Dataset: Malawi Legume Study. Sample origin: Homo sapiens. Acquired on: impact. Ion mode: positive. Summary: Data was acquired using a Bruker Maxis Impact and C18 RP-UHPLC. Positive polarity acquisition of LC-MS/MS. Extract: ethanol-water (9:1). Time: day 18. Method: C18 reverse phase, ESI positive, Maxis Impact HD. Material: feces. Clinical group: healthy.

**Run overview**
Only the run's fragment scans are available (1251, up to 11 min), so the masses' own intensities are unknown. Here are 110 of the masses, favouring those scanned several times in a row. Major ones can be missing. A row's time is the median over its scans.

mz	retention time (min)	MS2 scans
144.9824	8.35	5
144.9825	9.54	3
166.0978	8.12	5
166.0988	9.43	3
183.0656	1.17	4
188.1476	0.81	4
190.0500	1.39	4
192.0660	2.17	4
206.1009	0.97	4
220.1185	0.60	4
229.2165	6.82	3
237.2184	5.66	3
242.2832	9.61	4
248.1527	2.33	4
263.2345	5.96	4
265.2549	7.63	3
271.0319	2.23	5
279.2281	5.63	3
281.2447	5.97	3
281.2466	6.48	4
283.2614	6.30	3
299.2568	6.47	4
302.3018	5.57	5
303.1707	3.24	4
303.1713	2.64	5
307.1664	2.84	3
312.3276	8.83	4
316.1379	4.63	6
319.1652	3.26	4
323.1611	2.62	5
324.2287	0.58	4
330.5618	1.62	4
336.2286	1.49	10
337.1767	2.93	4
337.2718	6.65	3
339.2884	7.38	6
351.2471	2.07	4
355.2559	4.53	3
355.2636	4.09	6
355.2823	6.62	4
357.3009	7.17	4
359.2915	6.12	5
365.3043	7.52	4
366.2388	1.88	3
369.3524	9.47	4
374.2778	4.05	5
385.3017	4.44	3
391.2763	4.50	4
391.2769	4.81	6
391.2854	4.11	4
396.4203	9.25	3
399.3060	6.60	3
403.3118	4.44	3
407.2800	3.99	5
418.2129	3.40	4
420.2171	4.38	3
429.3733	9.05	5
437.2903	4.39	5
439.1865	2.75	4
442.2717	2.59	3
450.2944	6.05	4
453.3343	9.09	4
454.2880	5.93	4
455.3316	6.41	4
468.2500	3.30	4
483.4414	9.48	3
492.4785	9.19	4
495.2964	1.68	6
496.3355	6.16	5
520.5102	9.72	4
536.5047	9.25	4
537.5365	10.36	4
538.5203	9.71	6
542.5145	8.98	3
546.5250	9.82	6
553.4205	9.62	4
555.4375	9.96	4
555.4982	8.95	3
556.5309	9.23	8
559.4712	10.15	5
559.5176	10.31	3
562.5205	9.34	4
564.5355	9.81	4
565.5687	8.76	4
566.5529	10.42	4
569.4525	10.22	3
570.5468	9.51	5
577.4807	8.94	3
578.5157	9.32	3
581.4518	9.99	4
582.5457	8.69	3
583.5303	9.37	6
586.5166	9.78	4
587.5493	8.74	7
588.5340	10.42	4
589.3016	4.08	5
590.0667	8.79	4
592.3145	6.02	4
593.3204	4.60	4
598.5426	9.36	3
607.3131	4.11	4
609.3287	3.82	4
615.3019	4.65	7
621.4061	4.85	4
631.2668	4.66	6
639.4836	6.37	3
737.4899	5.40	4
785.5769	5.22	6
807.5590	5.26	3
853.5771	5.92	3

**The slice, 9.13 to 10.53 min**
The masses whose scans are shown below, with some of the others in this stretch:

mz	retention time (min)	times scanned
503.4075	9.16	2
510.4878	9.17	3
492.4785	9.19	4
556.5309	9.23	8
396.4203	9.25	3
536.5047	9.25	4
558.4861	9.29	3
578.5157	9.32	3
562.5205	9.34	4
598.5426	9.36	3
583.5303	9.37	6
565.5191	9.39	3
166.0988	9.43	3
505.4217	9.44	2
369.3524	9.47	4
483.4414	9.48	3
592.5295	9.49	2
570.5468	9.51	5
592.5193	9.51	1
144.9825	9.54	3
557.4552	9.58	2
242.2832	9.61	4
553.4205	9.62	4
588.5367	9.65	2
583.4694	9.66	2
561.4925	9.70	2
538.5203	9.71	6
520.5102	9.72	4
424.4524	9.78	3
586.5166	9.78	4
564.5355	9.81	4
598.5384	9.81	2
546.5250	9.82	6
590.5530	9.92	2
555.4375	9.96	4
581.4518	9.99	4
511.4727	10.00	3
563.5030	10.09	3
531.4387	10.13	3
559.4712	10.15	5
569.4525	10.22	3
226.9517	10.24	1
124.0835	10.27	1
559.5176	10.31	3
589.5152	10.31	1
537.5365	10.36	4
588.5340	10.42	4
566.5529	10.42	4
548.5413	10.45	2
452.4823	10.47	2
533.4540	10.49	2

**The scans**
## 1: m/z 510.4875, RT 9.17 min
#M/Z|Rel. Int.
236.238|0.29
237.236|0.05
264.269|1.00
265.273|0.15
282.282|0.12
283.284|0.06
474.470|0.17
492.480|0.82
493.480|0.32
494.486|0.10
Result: Lipid: Cer 18:1;O2/14:0 (C32H63NO3, [M+H]+). Double-bond positions are not determined.
Peaks:
- m/z 492.480 C32H62NO2+ loss of H2O
- m/z 474.470 C32H60NO+ loss of 2 H2O
- m/z 282.282 C18H36NO+
- m/z 264.269 C18H34N+
- m/z 236.238 C16H30N+

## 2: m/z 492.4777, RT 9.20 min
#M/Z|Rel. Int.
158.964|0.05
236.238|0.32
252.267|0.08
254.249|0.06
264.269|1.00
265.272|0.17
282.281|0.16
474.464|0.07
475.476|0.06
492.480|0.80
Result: Elutes with scan 1, and together they fit one molecule, C32H63NO3, as [M+H]+ there and [M+H-H2O]+ here. That would make the ion C32H62NO2+.
Peaks:
- m/z 492.480 C32H62NO2+ (precursor)
- m/z 474.464 C32H60NO+ loss of H2O
- m/z 282.281 C18H36NO+
- m/z 264.269 C18H34N+
- m/z 254.249 C16H32NO+
- m/z 252.267 C17H34N+
- m/z 236.238 C16H30N+

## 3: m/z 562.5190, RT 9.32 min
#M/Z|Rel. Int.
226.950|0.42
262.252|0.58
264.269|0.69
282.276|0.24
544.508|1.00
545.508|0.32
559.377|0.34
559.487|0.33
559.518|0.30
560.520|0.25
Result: Lipid: Cer 36:3;O2 (C36H67NO3, [M+H]+).
Peaks:
- m/z 544.508 C36H66NO2+ loss of H2O
- m/z 264.269 C18H34N+
- m/z 262.252 C18H32N+

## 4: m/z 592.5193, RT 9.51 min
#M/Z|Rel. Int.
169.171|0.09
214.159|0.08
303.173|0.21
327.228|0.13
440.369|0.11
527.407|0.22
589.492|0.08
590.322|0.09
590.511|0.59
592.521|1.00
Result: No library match. Formula: undetermined. Low-mass fragments fit 169.171 C10H21N2+.

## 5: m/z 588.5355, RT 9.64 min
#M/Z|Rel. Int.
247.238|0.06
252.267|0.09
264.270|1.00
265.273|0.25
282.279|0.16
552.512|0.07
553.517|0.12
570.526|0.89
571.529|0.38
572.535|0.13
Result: Likely formula C38H69NO3 ([M+H]+, ion C38H70NO3+). (p = 0.97).
Peaks:
- m/z 570.526 C38H68NO2+ loss of H2O
- m/z 552.512 C38H66NO+ loss of 2 H2O
- m/z 282.279 C18H36NO+
- m/z 264.270 C18H34N+
- m/z 252.267 C17H34N+

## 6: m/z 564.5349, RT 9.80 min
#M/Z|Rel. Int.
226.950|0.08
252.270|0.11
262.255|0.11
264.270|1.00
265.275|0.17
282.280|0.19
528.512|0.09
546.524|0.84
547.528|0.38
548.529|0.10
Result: [M+H]+ of Cer 18:1;O2/18:1, C36H69NO3 (rule-based lipid annotation).
Peaks:
- m/z 546.524 C36H68NO2+ loss of H2O
- m/z 528.512 C36H66NO+ loss of 2 H2O
- m/z 282.280 C18H36NO+
- m/z 264.270 C18H34N+
- m/z 262.255 C18H32N+
- m/z 252.270 C17H34N+

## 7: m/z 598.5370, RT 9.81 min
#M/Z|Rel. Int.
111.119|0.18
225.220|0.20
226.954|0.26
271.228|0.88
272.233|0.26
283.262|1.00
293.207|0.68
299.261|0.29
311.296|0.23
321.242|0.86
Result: Best ion formula, uncertain: C36H72NO5+. A better scan would help confirm this. (p = 0.73).
Peaks:
- m/z 321.242 C20H33O3+
- m/z 311.296 C20H39O2+
- m/z 283.262 C18H35O2+
- m/z 271.228 C16H31O3+
- m/z 225.220 C15H29O+

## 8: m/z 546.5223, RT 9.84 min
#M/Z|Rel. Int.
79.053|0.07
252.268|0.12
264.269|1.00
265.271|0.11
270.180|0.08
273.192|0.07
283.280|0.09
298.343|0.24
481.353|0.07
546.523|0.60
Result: Comes out with scan 6, and together they fit one molecule, C36H69NO3, as [M+H]+ there and [M+H-H2O]+ here. That would make the ion C36H68NO2+.
Peaks:
- m/z 546.523 C36H68NO2+ (precursor)
- m/z 264.269 C18H34N+
- m/z 252.268 C17H34N+
- m/z 79.053 C6H7+

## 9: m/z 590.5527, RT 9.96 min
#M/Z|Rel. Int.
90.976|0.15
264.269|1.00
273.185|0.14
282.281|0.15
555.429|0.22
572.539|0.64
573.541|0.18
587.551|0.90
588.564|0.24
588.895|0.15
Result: Fragments are those of a ceramide. Mass fits Cer 18:1;O2/20:2, C38H71NO3, as [M+H]+.
Peaks:
- m/z 572.539 C38H70NO2+ loss of H2O
- m/z 282.281 C18H36NO+
- m/z 273.185 C18H25O2+
- m/z 264.269 C18H34N+

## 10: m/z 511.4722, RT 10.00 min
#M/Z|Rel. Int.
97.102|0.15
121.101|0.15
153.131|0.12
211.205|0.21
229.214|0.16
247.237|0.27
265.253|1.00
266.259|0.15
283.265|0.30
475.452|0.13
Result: Ion formula C32H63O4+; adduct and structure open. (p = 0.99). Likely class: Fatty Acyls.
Peaks:
- m/z 475.452 C32H59O2+ loss of 2 H2O
- m/z 283.265 C18H35O2+
- m/z 265.253 C18H33O+
- m/z 211.205 C14H27O+
- m/z 121.101 C9H13+
- m/z 97.102 C7H13+

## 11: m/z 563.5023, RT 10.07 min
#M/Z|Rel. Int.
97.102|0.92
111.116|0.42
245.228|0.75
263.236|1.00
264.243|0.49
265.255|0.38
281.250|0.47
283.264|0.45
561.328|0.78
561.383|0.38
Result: Ion formula C36H67O4+; adduct and structure open. (p = 0.99). Likely class: Fatty Acyls.
Peaks:
- m/z 283.264 C18H35O2+
- m/z 281.250 C18H33O2+
- m/z 265.255 C18H33O+
- m/z 263.236 C18H31O+
- m/z 245.228 C18H29+
- m/z 111.116 C8H15+
- m/z 97.102 C7H13+

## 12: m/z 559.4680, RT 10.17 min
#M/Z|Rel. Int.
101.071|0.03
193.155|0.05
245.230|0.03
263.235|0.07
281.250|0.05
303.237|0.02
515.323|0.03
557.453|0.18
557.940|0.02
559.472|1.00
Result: Best ion formula, uncertain: C36H63O4+. A better scan would help confirm this.

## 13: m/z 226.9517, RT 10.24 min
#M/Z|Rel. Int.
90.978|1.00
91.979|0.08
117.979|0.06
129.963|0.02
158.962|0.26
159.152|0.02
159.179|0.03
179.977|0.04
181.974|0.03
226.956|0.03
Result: Likely salt cluster ion. (p = 0.80)

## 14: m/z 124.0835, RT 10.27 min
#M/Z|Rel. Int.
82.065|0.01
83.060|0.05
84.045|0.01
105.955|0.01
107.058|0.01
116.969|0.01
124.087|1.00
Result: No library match. Formula: undetermined. Precursor loses NH3 to 107.058.

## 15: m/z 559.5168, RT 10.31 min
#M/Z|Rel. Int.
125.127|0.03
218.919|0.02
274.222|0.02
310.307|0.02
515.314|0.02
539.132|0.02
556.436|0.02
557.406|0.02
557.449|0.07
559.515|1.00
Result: Best ion formula, uncertain: C34H68N2NaO2+. This ion alone may not settle the call.

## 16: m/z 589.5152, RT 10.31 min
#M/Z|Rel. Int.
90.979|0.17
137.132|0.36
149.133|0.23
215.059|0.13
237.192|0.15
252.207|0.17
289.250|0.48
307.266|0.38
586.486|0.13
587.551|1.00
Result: Best ion formula, uncertain: C38H69O4+. A better scan would help confirm this.

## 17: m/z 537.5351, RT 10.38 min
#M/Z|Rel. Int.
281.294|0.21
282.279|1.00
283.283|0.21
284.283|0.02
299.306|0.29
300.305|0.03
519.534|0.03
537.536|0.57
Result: [M+H]+ of C34H68N2O2; a weak lead is N-[2-(hexadecanoylamino)ethyl]hexadecanamide, CCCCCCCCCCCCCCCC(=O)NCCNC(=O)CCCCCCCCCCCCCCC or something close to it. (p = 0.67).
Peaks:
- m/z 537.536 C34H69N2O2+ (precursor)
- m/z 299.306 C18H39N2O+
- m/z 282.279 C18H36NO+
- m/z 281.294 C18H37N2+

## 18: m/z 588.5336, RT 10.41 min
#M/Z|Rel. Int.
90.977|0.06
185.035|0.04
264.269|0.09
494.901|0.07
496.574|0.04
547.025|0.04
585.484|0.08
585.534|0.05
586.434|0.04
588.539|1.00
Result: Best ion formula, uncertain: C38H70NO3+. A better scan would help confirm this.

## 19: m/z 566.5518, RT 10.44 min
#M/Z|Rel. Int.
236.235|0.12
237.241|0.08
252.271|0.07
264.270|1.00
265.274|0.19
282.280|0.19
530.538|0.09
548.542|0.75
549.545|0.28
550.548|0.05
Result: Level 3: Cer 18:1;O2/18:0 | C36H71NO3 | [M+H]+.
Peaks:
- m/z 548.542 C36H70NO2+ loss of H2O
- m/z 282.280 C18H36NO+
- m/z 264.270 C18H34N+
- m/z 252.271 C17H34N+

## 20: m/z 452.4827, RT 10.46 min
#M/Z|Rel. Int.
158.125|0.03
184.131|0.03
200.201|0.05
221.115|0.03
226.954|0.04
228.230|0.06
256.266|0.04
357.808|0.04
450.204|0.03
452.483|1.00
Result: Best ion formula, uncertain: C30H62NO+. A better scan would help confirm this.

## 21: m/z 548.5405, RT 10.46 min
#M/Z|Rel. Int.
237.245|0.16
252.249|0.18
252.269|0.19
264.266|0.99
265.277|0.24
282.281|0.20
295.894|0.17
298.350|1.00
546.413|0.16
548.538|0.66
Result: Appears at about the same time as scan 19, and together they fit one molecule, C36H71NO3, as [M+H]+ there and [M+H-H2O]+ here. The ion is then C36H70NO2+.

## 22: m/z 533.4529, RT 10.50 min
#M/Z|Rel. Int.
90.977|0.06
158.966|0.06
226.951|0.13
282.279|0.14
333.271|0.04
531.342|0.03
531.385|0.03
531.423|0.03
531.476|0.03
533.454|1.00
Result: Best ion formula, uncertain: C29H61N2O6+. A better scan would help confirm this.

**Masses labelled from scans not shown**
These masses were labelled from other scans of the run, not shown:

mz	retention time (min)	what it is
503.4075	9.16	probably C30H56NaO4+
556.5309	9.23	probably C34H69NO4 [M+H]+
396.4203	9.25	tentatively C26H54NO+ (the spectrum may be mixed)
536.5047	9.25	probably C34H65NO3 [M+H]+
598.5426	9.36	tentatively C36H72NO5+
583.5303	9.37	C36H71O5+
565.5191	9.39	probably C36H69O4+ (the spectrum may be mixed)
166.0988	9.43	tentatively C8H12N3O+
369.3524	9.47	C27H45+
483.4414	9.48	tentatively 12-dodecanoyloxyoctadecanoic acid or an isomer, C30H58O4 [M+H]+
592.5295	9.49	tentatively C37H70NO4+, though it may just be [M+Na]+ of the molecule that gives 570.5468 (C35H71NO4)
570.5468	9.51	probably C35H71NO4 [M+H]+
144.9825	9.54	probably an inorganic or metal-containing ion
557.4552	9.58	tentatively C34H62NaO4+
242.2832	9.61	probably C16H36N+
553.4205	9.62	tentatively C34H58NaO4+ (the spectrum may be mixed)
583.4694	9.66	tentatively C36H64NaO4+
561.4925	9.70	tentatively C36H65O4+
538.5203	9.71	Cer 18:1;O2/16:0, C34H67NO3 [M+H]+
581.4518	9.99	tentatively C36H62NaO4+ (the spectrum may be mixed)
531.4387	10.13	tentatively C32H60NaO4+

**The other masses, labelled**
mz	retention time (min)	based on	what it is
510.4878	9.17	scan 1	Cer 18:1;O2/14:0, C32H63NO3 [M+H]+
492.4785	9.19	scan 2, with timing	probably [M+H-H2O]+ of the molecule that gives 510.4878 (Cer 18:1;O2/14:0)
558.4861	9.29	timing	probably [M+Na]+ of the molecule that gives 536.5047 (C34H65NO3)
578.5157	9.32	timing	probably [M+Na]+ of the molecule that gives 556.5309 (C34H69NO4)
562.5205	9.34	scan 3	Cer 36:3;O2, C36H67NO3 [M+H]+
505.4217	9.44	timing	probably [M+Na]+ of the molecule that gives 483.4414 (tentatively 12-dodecanoyloxyoctadecanoic acid or an isomer)
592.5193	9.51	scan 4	no label
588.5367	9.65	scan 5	probably C38H69NO3 [M+H]+
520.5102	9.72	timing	probably [M+H-H2O]+ of the molecule that gives 538.5203 (Cer 18:1;O2/16:0)
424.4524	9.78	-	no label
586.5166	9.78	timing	probably [M+Na]+ of the molecule that gives 564.5355 (Cer 18:1;O2/18:1)
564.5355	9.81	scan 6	Cer 18:1;O2/18:1, C36H69NO3 [M+H]+
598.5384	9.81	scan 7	tentatively C36H72NO5+
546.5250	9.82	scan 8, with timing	probably [M+H-H2O]+ of the molecule that gives 564.5355 (Cer 18:1;O2/18:1)
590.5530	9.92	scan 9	Cer 18:1;O2/20:2, C38H71NO3 [M+H]+
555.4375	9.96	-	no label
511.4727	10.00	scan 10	C32H63O4+
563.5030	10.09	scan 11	C36H67O4+
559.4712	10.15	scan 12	tentatively C36H63O4+
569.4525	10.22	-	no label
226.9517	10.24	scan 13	probably a salt cluster ion
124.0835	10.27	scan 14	no label
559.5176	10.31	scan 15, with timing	probably [M+Na]+ of the molecule that gives 537.5365 (tentatively N-[2-(hexadecanoylamino)ethyl]hexadecanamide or an isomer), usually a lab contaminant
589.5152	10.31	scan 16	tentatively C38H69O4+
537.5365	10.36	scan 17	tentatively N-[2-(hexadecanoylamino)ethyl]hexadecanamide or an isomer, C34H68N2O2 [M+H]+, usually a lab contaminant
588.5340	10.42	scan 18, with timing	tentatively C38H70NO3+, though it may just be [M+Na]+ of the molecule that gives 566.5529 (Cer 18:1;O2/18:0)
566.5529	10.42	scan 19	Cer 18:1;O2/18:0, C36H71NO3 [M+H]+
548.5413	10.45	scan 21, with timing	probably [M+H-H2O]+ of the molecule that gives 566.5529 (Cer 18:1;O2/18:0)
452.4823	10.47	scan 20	tentatively C30H62NO+
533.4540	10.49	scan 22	tentatively C29H61N2O6+

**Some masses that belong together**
- At 9.17 min, 2 masses probably come from one molecule, Cer 18:1;O2/14:0 (C32H63NO3): 510.4878 [M+H]+ and 492.4785 [M+H-H2O]+.
- At 9.23 min, 2 masses probably come from one molecule, C34H69NO4: 556.5309 [M+H]+ and 578.5157 [M+Na]+.
- At 9.25 min, 2 masses probably come from one molecule, C34H65NO3: 536.5047 [M+H]+ and 558.4861 [M+Na]+.
- At 9.48 min, 2 masses probably come from one molecule, tentatively 12-dodecanoyloxyoctadecanoic acid or an isomer (C30H58O4): 483.4414 [M+H]+ and 505.4217 [M+Na]+.
- At 9.71 min, 2 masses probably come from one molecule, Cer 18:1;O2/16:0 (C34H67NO3): 538.5203 [M+H]+ and 520.5102 [M+H-H2O]+.
- At 9.81 min, 3 masses probably come from one molecule, Cer 18:1;O2/18:1 (C36H69NO3): 564.5355 [M+H]+, 586.5166 [M+Na]+ and 546.5250 [M+H-H2O]+.
- At 10.36 min, 2 masses probably come from one molecule, tentatively N-[2-(hexadecanoylamino)ethyl]hexadecanamide or an isomer (C34H68N2O2), usually a lab contaminant: 537.5365 [M+H]+ and 559.5176 [M+Na]+.
- At 10.42 min, 2 masses probably come from one molecule, Cer 18:1;O2/18:0 (C36H71NO3): 566.5529 [M+H]+ and 548.5413 [M+H-H2O]+.